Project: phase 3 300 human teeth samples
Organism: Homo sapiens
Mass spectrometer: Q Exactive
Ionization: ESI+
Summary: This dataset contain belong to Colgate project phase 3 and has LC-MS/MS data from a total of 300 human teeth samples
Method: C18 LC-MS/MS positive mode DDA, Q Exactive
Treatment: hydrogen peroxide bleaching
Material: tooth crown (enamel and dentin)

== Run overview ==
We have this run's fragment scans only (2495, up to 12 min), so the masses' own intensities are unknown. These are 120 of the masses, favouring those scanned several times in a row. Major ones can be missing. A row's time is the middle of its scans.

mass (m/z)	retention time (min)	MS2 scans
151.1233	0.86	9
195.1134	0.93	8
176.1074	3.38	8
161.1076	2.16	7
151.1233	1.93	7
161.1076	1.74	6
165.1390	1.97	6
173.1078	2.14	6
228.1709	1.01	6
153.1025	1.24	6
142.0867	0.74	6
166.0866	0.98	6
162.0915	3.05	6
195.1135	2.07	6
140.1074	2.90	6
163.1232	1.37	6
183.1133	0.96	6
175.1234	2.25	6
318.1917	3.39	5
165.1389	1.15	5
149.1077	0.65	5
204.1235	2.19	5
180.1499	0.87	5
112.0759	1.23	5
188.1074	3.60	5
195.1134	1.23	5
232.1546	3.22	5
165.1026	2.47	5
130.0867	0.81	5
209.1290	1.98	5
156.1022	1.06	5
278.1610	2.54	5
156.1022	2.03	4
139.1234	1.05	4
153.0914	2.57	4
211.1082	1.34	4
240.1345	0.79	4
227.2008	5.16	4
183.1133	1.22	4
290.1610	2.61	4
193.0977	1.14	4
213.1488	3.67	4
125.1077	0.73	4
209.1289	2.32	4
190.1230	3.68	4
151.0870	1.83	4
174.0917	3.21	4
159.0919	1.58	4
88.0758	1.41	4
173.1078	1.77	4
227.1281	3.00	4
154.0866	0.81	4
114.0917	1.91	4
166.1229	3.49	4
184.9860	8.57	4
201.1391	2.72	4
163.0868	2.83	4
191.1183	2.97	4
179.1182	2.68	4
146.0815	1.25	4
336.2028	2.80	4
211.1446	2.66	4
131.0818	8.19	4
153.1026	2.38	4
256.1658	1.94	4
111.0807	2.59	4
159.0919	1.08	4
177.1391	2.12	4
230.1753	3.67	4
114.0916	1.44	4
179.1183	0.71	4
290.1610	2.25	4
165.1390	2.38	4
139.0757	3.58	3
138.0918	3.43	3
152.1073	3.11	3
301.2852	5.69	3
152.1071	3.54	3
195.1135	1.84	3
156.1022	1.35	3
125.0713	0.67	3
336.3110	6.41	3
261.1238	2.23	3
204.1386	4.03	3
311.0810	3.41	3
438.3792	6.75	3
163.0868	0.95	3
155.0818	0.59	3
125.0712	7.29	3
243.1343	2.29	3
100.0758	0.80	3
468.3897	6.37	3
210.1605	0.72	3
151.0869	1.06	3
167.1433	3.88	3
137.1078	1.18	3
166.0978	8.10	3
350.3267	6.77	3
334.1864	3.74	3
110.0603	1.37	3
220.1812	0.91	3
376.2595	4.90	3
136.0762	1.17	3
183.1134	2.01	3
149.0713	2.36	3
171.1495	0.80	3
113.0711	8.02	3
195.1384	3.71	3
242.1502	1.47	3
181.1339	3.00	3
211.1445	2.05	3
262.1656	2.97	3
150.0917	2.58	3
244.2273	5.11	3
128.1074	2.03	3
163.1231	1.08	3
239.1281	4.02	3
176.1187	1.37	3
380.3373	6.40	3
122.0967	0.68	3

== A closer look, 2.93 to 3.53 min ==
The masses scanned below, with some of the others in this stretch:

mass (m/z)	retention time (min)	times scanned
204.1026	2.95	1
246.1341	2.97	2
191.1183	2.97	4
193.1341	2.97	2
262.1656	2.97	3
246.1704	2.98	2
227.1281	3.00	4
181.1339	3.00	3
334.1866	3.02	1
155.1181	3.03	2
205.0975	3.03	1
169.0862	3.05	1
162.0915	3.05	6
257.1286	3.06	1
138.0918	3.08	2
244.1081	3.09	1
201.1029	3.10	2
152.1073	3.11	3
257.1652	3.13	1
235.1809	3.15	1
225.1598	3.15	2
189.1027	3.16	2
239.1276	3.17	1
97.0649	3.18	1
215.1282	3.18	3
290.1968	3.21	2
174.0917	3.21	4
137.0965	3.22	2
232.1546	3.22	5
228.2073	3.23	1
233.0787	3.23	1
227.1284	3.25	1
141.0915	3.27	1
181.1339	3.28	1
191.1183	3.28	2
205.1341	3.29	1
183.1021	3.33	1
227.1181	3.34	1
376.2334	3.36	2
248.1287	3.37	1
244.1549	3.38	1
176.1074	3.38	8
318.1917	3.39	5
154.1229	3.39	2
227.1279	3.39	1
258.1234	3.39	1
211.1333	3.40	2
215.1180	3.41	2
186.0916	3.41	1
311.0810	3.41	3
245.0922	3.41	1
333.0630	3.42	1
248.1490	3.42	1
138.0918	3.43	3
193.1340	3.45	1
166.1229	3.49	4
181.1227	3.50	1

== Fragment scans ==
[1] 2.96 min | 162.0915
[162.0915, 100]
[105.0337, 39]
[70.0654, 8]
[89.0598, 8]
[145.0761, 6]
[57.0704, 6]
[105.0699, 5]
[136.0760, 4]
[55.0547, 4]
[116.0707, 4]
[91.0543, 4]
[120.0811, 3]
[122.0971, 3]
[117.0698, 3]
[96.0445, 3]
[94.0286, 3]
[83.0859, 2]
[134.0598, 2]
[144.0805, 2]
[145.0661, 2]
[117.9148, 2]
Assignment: Ion formula C10H12NO+; adduct and structure open.
Peaks:
55.0547 C4H7+
57.0704 C4H9+
70.0654 C4H8N+ (loss of C6H4O)
91.0543 C7H7+ (loss of C3H5NO)
94.0286 C5H4NO+ (loss of C5H8)
96.0445 C5H6NO+ (loss of C5H6)
105.0337 C7H5O+ (loss of C3H7N)
105.0699 C8H9+ (loss of C2H3NO)
117.0698 C9H9+ (loss of CH3NO)
120.0811 C8H10N+ (loss of C2H2O)
134.0598 C8H8NO+ (loss of C2H4)
136.0760 C8H10NO+ (loss of C2H2)
144.0805 C10H10N+ (loss of H2O)
145.0661 C10H9O+ (loss of NH3)
162.0915 C10H12NO+ precursor

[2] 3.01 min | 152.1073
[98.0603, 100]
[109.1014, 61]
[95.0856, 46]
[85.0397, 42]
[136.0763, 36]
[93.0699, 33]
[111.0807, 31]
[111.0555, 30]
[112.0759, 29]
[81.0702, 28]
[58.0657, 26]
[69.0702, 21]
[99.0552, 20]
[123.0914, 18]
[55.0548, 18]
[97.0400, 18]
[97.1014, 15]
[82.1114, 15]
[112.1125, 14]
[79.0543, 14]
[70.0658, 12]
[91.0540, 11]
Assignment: Ion formula C9H14NO+; adduct and structure open.
Peaks:
55.0548 C4H7+ (loss of C5H7NO)
58.0657 C3H8N+ (loss of C6H6O)
69.0702 C5H9+ (loss of C4H5NO)
70.0658 C4H8N+ (loss of C5H6O)
79.0543 C6H7+ (loss of C3H7NO)
81.0702 C6H9+ (loss of C3H5NO)
91.0540 C7H7+ (loss of C2H7NO)
93.0699 C7H9+ (loss of C2H5NO)
95.0856 C7H11+ (loss of C2H3NO)
97.1014 C7H13+ (loss of C2HNO)
98.0603 C5H8NO+ (loss of C4H6)
109.1014 C8H13+ (loss of HNCO)
111.0807 C7H11O+ (loss of C2H3N)
112.0759 C6H10NO+ (loss of C3H4)
136.0763 C8H10NO+ (loss of CH4)

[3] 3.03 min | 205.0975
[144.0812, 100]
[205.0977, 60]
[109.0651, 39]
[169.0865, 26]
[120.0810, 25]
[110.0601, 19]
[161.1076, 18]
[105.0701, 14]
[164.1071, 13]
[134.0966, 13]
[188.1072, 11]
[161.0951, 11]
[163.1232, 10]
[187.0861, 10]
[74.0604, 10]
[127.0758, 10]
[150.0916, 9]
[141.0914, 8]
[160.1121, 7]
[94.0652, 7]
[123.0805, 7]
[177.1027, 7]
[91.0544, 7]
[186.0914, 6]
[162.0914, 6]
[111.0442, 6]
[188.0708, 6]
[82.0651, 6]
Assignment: Ion C11H13N2O2+, likely [M+H]+ of C11H12N2O2; structure open. Likely class: Indoles and derivatives.
Peaks:
74.0604 C3H8NO+
82.0651 C5H8N+
91.0544 C7H7+
94.0652 C6H8N+
105.0701 C8H9+
109.0651 C7H9O+ (loss of C4H4N2O)
110.0601 C6H8NO+ (loss of C5H5NO)
111.0442 C6H7O2+ (loss of C5H6N2)
120.0810 C8H10N+ (loss of C3H3NO2)
123.0805 C8H11O+ (loss of C3H2N2O)
127.0758 C7H11O2+ (loss of C4H2N2)
134.0966 C9H12N+ (loss of C2HNO2)
144.0812 C10H10N+ (loss of CH3NO2)
150.0916 C9H12NO+ (loss of C2HNO)
161.1076 C10H13N2+ (loss of CO2)
162.0914 C10H12NO+ (loss of HNCO)
177.1027 C10H13N2O+ (loss of CO)
187.0861 C11H11N2O+ (loss of H2O)
188.0708 C11H10NO2+ (loss of NH3)
205.0977 C11H13N2O2+ precursor

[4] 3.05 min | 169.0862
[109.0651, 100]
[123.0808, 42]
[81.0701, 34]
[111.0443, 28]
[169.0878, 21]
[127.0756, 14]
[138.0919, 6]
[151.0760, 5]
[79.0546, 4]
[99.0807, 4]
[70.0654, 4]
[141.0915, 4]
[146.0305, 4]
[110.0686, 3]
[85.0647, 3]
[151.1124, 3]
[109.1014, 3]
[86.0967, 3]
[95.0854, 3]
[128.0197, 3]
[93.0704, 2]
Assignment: Ion formula C9H13O3+; adduct and structure open.
Peaks:
81.0701 C6H9+ (loss of C3H4O3)
109.0651 C7H9O+ (loss of C2H4O2)
111.0443 C6H7O2+ (loss of C3H6O)
123.0808 C8H11O+ (loss of CH2O2)
127.0756 C7H11O2+ (loss of C2H2O)
151.0760 C9H11O2+ (loss of H2O)
169.0878 C9H13O3+ precursor

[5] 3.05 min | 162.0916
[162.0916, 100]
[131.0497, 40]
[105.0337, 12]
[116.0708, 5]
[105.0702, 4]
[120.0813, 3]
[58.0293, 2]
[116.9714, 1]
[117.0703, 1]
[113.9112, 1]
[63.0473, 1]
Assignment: Ion formula C10H12NO+; adduct and structure open.
Peaks:
58.0293 C2H4NO+
105.0337 C7H5O+ (loss of C3H7N)
105.0702 C8H9+ (loss of C2H3NO)
120.0813 C8H10N+ (loss of C2H2O)
131.0497 C9H7O+ (loss of CH5N)
162.0916 C10H12NO+ precursor

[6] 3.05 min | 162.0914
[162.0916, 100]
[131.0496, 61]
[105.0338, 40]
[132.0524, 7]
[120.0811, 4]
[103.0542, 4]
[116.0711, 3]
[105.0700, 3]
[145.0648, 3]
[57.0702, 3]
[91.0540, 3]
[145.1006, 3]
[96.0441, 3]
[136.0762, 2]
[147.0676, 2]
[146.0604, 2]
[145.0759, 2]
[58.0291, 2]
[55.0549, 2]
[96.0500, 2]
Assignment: Ion formula C10H12NO+; adduct and structure open.
Peaks:
57.0702 C4H9+
91.0540 C7H7+ (loss of C3H5NO)
96.0441 C5H6NO+ (loss of C5H6)
103.0542 C8H7+ (loss of C2H5NO)
105.0338 C7H5O+ (loss of C3H7N)
105.0700 C8H9+ (loss of C2H3NO)
120.0811 C8H10N+ (loss of C2H2O)
131.0496 C9H7O+ (loss of CH5N)
136.0762 C8H10NO+ (loss of C2H2)
145.0648 C10H9O+ (loss of NH3)
146.0604 C9H8NO+ (loss of CH4)
162.0916 C10H12NO+ precursor

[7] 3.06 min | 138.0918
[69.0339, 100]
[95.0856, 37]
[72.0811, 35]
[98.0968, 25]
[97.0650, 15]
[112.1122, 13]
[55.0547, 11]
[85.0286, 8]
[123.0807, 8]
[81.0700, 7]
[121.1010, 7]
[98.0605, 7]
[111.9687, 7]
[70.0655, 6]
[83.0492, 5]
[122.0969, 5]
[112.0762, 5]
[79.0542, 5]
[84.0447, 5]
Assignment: Ion formula C8H12NO+; adduct and structure open.
Peaks:
55.0547 C4H7+ (loss of C4H5NO)
69.0339 C4H5O+ (loss of C4H7N)
70.0655 C4H8N+ (loss of C4H4O)
72.0811 C4H10N+ (loss of C4H2O)
79.0542 C6H7+ (loss of C2H5NO)
81.0700 C6H9+ (loss of C2H3NO)
83.0492 C5H7O+ (loss of C3H5N)
84.0447 C4H6NO+ (loss of C4H6)
95.0856 C7H11+ (loss of HNCO)
97.0650 C6H9O+ (loss of C2H3N)
98.0605 C5H8NO+ (loss of C3H4)
112.0762 C6H10NO+ (loss of C2H2)

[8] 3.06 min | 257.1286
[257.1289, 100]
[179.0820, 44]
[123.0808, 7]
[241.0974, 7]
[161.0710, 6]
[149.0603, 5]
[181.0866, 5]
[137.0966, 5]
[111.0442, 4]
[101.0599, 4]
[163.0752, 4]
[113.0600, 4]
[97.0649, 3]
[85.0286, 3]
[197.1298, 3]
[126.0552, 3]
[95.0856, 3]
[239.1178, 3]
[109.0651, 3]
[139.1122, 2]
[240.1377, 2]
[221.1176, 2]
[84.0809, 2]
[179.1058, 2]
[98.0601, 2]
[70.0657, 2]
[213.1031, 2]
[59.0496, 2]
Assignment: Best ion formula, uncertain: C15H17N2O2+.
Peaks:
59.0496 C3H7O+
70.0657 C4H8N+
84.0809 C5H10N+
85.0286 C4H5O2+
95.0856 C7H11+
97.0649 C6H9O+
98.0601 C5H8NO+
101.0599 C5H9O2+
109.0651 C7H9O+
111.0442 C6H7O2+
113.0600 C6H9O2+
123.0808 C8H11O+
126.0552 C6H8NO2+
137.0966 C9H13O+
149.0603 C9H9O2+
161.0710 C9H9N2O+ (loss of C6H8O)
163.0752 C10H11O2+ (loss of C5H6N2)
179.0820 C9H11N2O2+ (loss of C6H6)
213.1031 C13H13N2O+ (loss of C2H4O)
239.1178 C15H15N2O+ (loss of H2O)
241.0974 C14H13N2O2+ (loss of CH4)
257.1289 C15H17N2O2+ precursor

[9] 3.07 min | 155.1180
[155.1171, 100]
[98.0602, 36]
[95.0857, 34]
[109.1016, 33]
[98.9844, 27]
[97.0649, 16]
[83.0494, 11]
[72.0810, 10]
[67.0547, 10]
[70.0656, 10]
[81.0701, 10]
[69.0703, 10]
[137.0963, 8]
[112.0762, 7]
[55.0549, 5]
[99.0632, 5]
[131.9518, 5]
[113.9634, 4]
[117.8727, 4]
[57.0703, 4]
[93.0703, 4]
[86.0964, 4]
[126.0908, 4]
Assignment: Ion formula C8H15N2O+; adduct and structure open.
Peaks:
55.0549 C4H7+
57.0703 C4H9+ (loss of C4H6N2O)
67.0547 C5H7+ (loss of C3H8N2O)
69.0703 C5H9+ (loss of C3H6N2O)
70.0656 C4H8N+ (loss of C4H7NO)
72.0810 C4H10N+ (loss of C4H5NO)
81.0701 C6H9+ (loss of C2H6N2O)
83.0494 C5H7O+ (loss of C3H8N2)
86.0964 C5H12N+ (loss of C3H3NO)
93.0703 C7H9+ (loss of CH6N2O)
95.0857 C7H11+ (loss of CH4N2O)
97.0649 C6H9O+ (loss of C2H6N2)
98.0602 C5H8NO+ (loss of C3H7N)
112.0762 C6H10NO+ (loss of C2H5N)
126.0908 C7H12NO+ (loss of CH3N)
155.1171 C8H15N2O+ precursor

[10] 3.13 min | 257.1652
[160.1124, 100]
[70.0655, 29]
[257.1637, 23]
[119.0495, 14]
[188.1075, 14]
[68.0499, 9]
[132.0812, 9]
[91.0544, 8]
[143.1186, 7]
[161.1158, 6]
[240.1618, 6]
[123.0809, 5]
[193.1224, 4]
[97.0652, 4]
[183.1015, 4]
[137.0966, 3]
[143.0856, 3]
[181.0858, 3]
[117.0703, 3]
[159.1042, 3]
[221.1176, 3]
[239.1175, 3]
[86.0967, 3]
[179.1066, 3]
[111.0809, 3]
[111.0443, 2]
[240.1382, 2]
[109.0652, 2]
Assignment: Ion formula C16H21N2O+; adduct and structure open.
Peaks:
68.0499 C4H6N+
70.0655 C4H8N+
91.0544 C7H7+
97.0652 C6H9O+
119.0495 C8H7O+
123.0809 C8H11O+
132.0812 C9H10N+
143.1186 C7H15N2O+
160.1124 C11H14N+ (loss of C5H7NO)
188.1075 C12H14NO+ (loss of C4H7N)
257.1637 C16H21N2O+ precursor

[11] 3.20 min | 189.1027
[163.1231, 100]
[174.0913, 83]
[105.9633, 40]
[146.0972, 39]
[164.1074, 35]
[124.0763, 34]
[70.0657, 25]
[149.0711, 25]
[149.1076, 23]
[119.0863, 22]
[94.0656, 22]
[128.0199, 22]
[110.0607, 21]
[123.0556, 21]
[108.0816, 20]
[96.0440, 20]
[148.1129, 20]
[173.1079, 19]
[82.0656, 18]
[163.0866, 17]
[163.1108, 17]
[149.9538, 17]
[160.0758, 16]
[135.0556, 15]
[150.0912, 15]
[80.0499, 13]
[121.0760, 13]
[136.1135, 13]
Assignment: Ion formula C11H13N2O+; adduct and structure open. A better scan would help confirm this.

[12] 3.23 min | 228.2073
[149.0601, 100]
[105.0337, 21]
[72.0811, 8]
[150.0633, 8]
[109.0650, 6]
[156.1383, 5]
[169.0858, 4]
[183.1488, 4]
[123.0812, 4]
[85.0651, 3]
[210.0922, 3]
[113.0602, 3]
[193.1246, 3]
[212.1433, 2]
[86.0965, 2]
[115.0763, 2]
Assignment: Best ion formula, uncertain: C12H26N3O+. A better scan would help confirm this. Some main peaks are unassigned, so the spectrum may be mixed.

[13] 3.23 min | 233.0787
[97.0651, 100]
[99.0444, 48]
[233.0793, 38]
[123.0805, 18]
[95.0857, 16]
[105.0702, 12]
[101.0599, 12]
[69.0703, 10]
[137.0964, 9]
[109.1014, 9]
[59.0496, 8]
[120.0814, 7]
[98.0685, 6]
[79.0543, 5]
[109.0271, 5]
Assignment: Tentatively 2-(2-Hydroxyethoxy)ethyl benzoate, O=C(OCCOCCO)c1ccccc1 (C11H14O4, [M+Na]+). Likely class: Benzene and substituted derivatives. Another ion of the same compound would help confirm this.
Peaks:
59.0496 C3H7O+
69.0703 C5H9+
79.0543 C6H7+
95.0857 C7H11+
97.0651 C6H9O+
99.0444 C5H7O2+
101.0599 C5H9O2+
105.0702 C8H9+
109.0271 C4H6NaO2+
109.1014 C8H13+
123.0805 C8H11O+
137.0964 C9H13O+ (loss of C2HNaO3)
233.0793 C11H14NaO4+ precursor

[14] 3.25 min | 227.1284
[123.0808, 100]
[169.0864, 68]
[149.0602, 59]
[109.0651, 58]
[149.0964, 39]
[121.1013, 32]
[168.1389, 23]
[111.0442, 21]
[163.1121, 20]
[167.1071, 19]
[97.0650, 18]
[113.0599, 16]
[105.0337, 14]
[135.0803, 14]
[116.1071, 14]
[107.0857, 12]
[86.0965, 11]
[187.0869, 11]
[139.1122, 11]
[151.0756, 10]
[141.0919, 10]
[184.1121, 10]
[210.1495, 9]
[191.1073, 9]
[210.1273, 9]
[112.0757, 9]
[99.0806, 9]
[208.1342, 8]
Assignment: Neutral losses: C2H4O2 to 167.1071, CH2O2 + H2O to 163.1121. Low-mass fragments fit 169.0864 C9H13O3+, 167.1071 C10H15O2+, 163.1121 C11H15O+, 149.0964 C10H13O+, 139.1122 C9H15O+, 135.0803 C9H11O+, 123.0808 C8H11O+, 121.1013 C9H13+, 116.1071 C6H14NO+, 113.0599 C6H9O2+, 111.0442 C6H7O2+, 109.0651 C7H9O+, 107.0857 C8H11+, 99.0806 C6H11O+, 97.0650 C6H9O+, 86.0965 C5H12N+. No formula scored well. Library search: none.

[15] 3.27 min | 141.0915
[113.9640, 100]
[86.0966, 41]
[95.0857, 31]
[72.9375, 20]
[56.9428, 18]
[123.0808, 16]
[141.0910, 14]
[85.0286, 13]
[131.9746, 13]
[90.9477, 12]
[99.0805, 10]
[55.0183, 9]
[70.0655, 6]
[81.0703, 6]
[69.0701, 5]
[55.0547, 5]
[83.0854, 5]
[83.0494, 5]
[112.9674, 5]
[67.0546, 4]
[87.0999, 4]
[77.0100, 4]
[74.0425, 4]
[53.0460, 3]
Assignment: Neutral losses: H2O to 123.0808, C2H2O to 99.0805, CH2O2 to 95.0857, C4H8 to 85.0286. Low-mass fragments fit 123.0808 C8H11O+, 99.0805 C6H11O+, 95.0857 C7H11+, 85.0286 C4H5O2+, 83.0854 C6H11+, 81.0703 C6H9+, 70.0655 C4H8N+, 69.0701 C5H9+, 55.0547 C4H7+, 55.0183 C3H3O+. No formula scored well. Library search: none.

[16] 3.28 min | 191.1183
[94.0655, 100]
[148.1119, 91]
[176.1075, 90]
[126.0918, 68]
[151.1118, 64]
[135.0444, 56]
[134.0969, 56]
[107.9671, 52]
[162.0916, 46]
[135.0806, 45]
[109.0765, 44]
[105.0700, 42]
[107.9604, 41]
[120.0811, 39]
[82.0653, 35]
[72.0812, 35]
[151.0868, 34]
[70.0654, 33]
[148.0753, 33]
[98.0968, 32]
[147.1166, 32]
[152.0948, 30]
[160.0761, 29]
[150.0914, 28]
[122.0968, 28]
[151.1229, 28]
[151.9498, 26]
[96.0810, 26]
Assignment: Best ion formula, uncertain: C11H15N2O+.
Candidates for C11H14N2O [M+H]+, with the chance of each:
Cytisine, O=c1cccc2n1CC1CNCC2C1: 0.24
other: 0.76
Peaks:
70.0654 C4H8N+
72.0812 C4H10N+
82.0653 C5H8N+
94.0655 C6H8N+ (loss of C5H7NO)
96.0810 C6H10N+ (loss of C5H5NO)
98.0968 C6H12N+ (loss of C5H3NO)
105.0700 C8H9+ (loss of C3H6N2O)
109.0765 C6H9N2+ (loss of C5H6O)
120.0811 C8H10N+ (loss of C3H5NO)
122.0968 C8H12N+ (loss of C3H3NO)
126.0918 C7H12NO+ (loss of C4H3N)
134.0969 C9H12N+ (loss of C2H3NO)
135.0806 C9H11O+ (loss of C2H4N2)
148.0753 C9H10NO+ (loss of C2H5N)
148.1119 C10H14N+ (loss of HNCO)
150.0914 C9H12NO+ (loss of C2H3N)
151.0868 C8H11N2O+ (loss of C3H4)
151.1118 C10H15O+ (loss of CN2)
152.0948 C8H12N2O+•
160.0761 C10H10NO+ (loss of CH5N)
162.0916 C10H12NO+ (loss of CH3N)

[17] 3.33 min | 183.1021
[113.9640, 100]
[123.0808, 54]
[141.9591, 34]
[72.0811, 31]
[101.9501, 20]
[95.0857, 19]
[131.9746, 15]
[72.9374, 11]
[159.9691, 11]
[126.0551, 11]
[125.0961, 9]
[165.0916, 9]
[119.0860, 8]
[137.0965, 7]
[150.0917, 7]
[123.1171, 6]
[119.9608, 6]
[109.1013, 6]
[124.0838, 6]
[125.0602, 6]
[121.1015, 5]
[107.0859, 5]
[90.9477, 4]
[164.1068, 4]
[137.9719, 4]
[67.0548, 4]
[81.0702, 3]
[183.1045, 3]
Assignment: Ion C10H15O3+, likely [M+H]+ of C10H14O3; structure open. Some main peaks are unassigned, so the spectrum may be mixed.

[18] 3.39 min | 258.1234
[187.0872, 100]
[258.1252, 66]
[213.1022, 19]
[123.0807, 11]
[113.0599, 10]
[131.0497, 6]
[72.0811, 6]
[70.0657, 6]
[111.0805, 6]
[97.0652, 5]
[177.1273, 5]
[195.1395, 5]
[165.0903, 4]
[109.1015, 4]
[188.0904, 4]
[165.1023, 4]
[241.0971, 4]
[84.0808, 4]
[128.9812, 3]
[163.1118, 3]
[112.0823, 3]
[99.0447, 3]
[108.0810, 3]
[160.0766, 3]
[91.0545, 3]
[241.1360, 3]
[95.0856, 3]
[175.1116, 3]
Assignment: Best ion formula, uncertain: C14H16N3O2+. A better scan would help confirm this.
Peaks:
70.0657 C4H8N+
72.0811 C4H10N+
97.0652 C6H9O+
109.1015 C8H13+
111.0805 C7H11O+
113.0599 C6H9O2+
123.0807 C8H11O+
131.0497 C9H7O+
165.1023 C9H13N2O+ (loss of C5H3NO)
187.0872 C11H11N2O+ (loss of C3H5NO)
213.1022 C13H13N2O+ (loss of CH3NO)
258.1252 C14H16N3O2+ precursor

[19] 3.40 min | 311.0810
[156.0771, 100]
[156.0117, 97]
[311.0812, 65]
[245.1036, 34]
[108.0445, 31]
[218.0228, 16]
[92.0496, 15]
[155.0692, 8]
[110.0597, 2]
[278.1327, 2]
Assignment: Neutral formula C12H14N4O4S ([M+H]+); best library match Sulfadimethoxine, SMILES O=S(=O)(Nc1cc(OC)nc(OC)n1)c1ccc(N)cc1. Alternative with the same formula: Sulfadoxine (COc1ncnc(NS(=O)(=O)c2ccc(N)cc2)c1OC).
Peaks:
92.0496 C6H6N+
108.0445 C6H6NO+
156.0117 C6H6NO2S+
156.0771 C6H10N3O2+
218.0228 C6H8N3O4S+ (loss of C6H7N)
245.1036 C12H13N4O2+ (loss of H2O2S)
311.0812 C12H15N4O4S+ precursor

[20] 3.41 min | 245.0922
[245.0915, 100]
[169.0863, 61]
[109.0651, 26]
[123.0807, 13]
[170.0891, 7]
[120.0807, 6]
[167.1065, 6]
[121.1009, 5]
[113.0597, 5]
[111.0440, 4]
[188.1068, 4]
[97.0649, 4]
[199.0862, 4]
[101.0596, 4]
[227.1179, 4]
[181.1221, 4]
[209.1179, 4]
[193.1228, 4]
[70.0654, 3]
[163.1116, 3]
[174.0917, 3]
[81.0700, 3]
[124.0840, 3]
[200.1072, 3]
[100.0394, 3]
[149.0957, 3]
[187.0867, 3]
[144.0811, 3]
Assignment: Ion formula C13H13N2O3+; adduct and structure open.

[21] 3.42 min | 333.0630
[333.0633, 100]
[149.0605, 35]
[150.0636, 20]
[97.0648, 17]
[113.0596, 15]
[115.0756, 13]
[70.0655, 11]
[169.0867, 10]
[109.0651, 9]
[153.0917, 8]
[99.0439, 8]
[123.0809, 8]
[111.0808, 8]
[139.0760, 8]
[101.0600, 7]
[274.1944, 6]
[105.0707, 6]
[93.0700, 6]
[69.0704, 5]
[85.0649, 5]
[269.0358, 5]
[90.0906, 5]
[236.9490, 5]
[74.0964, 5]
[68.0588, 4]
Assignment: Comes out with scan 19, and together they fit one molecule, C12H14N4O4S, as [M+H]+ there and [M+Na]+ here. Likely Sulfadimethoxine, COc1cc(NS(=O)(=O)c2ccc(N)cc2)nc(OC)n1 (C12H14N4O4S, [M+Na]+). Likely class: Benzene and substituted derivatives. Another ion of the same compound would help confirm this.
Peaks:
69.0704 C5H9+
70.0655 C4H8N+
85.0649 C5H9O+
93.0700 C7H9+
97.0648 C6H9O+
99.0439 C5H7O2+
101.0600 C5H9O2+
105.0707 C8H9+
109.0651 C7H9O+
111.0808 C7H11O+
113.0596 C6H9O2+
115.0756 C6H11O2+
123.0809 C8H11O+
139.0760 C8H11O2+
149.0605 C9H9O2+
150.0636 C5H9N3NaO+
153.0917 C9H13O2+
169.0867 C9H13O3+
333.0633 C12H14N4NaO4S+ precursor

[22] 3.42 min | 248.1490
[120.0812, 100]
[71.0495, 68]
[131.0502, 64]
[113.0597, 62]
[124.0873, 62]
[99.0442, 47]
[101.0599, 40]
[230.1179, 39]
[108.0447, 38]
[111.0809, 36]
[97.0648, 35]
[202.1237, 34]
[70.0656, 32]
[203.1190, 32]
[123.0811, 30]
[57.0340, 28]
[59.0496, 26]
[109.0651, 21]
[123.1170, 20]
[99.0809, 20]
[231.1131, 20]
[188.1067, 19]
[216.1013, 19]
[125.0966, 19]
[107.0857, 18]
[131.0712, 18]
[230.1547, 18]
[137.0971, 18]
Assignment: Best ion formula, uncertain: C11H22NO5+. A better scan would help confirm this.
Peaks:
57.0340 C3H5O+
59.0496 C3H7O+
70.0656 C4H8N+
71.0495 C4H7O+
97.0648 C6H9O+
99.0442 C5H7O2+
99.0809 C6H11O+
101.0599 C5H9O2+
107.0857 C8H11+
108.0447 C6H6NO+
109.0651 C7H9O+
111.0809 C7H11O+
113.0597 C6H9O2+
120.0812 C8H10N+
123.0811 C8H11O+
123.1170 C9H15+
125.0966 C8H13O+
131.0502 C9H7O+
131.0712 C6H11O3+
137.0971 C9H13O+

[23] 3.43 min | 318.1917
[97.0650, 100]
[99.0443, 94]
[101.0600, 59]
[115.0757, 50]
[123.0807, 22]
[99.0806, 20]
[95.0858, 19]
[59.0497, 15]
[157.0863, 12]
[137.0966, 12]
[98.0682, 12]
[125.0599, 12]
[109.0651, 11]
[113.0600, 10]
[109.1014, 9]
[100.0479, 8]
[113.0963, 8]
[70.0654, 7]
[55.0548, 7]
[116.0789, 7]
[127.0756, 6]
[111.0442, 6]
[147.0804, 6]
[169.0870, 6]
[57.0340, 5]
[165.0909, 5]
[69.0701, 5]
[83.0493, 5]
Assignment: Ion C15H28NO6+, likely [M+NH4]+ of C15H24O6; structure open.
Candidates for C15H24O6 [M+NH4]+, with the chance of each:
CC=COC1C(C2COC(C)(C)O2)OC2OC(C)(C)OC21: 0.11
other: 0.89
Peaks:
55.0548 C4H7+
57.0340 C3H5O+
59.0497 C3H7O+
69.0701 C5H9+
83.0493 C5H7O+
95.0858 C7H11+
97.0650 C6H9O+
99.0443 C5H7O2+
99.0806 C6H11O+
101.0600 C5H9O2+
109.0651 C7H9O+
109.1014 C8H13+
111.0442 C6H7O2+
113.0600 C6H9O2+
113.0963 C7H13O+
115.0757 C6H11O2+
123.0807 C8H11O+
125.0599 C7H9O2+
127.0756 C7H11O2+
137.0966 C9H13O+
147.0804 C10H11O+
157.0863 C8H13O3+
165.0909 C10H13O2+
169.0870 C9H13O3+

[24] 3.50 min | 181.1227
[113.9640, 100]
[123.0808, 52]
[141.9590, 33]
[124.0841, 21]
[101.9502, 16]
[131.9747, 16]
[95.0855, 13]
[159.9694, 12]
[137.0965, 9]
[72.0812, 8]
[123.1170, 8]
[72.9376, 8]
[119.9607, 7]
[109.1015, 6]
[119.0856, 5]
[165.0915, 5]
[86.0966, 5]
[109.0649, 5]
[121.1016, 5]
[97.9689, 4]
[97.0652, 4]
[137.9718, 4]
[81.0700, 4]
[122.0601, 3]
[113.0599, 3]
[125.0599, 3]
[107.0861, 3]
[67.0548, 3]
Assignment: Ion formula C11H17O2+; adduct and structure open. A better scan would help confirm this. Some main peaks are unassigned, so the spectrum may be mixed.

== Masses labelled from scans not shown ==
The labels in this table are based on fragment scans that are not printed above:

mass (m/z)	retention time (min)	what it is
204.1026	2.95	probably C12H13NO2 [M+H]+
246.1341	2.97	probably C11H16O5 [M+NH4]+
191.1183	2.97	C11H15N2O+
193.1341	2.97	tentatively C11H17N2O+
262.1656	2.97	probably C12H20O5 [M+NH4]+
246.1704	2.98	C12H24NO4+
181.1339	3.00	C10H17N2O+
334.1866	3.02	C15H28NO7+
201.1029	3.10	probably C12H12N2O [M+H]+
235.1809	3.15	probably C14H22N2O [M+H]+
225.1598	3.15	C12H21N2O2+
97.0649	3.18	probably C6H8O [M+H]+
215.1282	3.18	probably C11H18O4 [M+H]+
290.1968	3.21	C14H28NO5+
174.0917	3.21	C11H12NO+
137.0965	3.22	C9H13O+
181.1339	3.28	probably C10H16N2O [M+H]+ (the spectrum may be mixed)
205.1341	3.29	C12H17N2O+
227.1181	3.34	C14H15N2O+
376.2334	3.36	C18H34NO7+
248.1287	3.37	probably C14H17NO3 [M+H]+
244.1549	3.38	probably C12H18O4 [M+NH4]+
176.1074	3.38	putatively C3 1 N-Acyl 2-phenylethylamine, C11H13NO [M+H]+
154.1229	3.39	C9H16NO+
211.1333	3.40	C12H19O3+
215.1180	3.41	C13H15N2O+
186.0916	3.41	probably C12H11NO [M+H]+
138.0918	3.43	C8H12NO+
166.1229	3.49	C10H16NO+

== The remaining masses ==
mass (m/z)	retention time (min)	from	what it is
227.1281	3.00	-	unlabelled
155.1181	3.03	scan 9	C8H15N2O+
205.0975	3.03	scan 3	probably C11H12N2O2 [M+H]+
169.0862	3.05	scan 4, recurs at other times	C9H13O3+ (perhaps background, or a peak's tail)
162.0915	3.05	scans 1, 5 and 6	C10H12NO+
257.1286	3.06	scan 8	tentatively C15H17N2O2+
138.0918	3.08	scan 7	C8H12NO+
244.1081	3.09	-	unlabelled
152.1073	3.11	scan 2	C9H14NO+
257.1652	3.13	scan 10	C16H21N2O+
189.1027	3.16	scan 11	probably C11H13N2O+
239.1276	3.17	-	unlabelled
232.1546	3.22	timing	probably [M+NH4]+ of the molecule that gives 215.1282 (C11H18O4)
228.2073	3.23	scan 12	tentatively C12H26N3O+ (the spectrum may be mixed)
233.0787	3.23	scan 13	tentatively 2-(2-Hydroxyethoxy)ethyl benzoate, C11H14O4 [M+Na]+, usually a lab contaminant
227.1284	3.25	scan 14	unlabelled
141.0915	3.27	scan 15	unlabelled
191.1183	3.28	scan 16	tentatively C11H15N2O+
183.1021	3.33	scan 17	probably C10H14O3 [M+H]+ (the spectrum may be mixed)
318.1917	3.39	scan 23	probably C15H24O6 [M+NH4]+
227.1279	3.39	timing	probably [M+H]+ of the molecule that gives 244.1549 (C12H18O4)
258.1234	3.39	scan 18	tentatively C14H16N3O2+
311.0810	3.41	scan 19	putatively Sulfadimethoxine or an isomer, C12H14N4O4S [M+H]+, often an added standard
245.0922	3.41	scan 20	probably C13H13N2O3+
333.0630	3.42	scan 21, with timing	probably [M+Na]+ of the molecule that gives 311.0810 (putatively Sulfadimethoxine or an isomer), often an added standard
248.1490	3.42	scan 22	tentatively C11H22NO5+
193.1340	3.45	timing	probably [M+NH4]+ of the molecule that gives 176.1074 (putatively C3 1 N-Acyl 2-phenylethylamine)
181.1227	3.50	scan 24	probably C11H17O2+ (the spectrum may be mixed)

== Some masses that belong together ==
- At 3.18 min, 2 masses probably come from one molecule, C11H18O4: 215.1282 [M+H]+ and 232.1546 [M+NH4]+.
- At 3.38 min, 2 masses probably come from one molecule, C12H18O4: 244.1549 [M+NH4]+ and 227.1279 [M+H]+.
- At 3.38 min, 2 masses probably come from one molecule, putatively C3 1 N-Acyl 2-phenylethylamine (C11H13NO): 176.1074 [M+H]+ and 193.1340 [M+NH4]+.
- At 3.41 min, 2 masses probably come from one molecule, putatively Sulfadimethoxine or an isomer (C12H14N4O4S), often an added standard: 311.0810 [M+H]+ and 333.0630 [M+Na]+.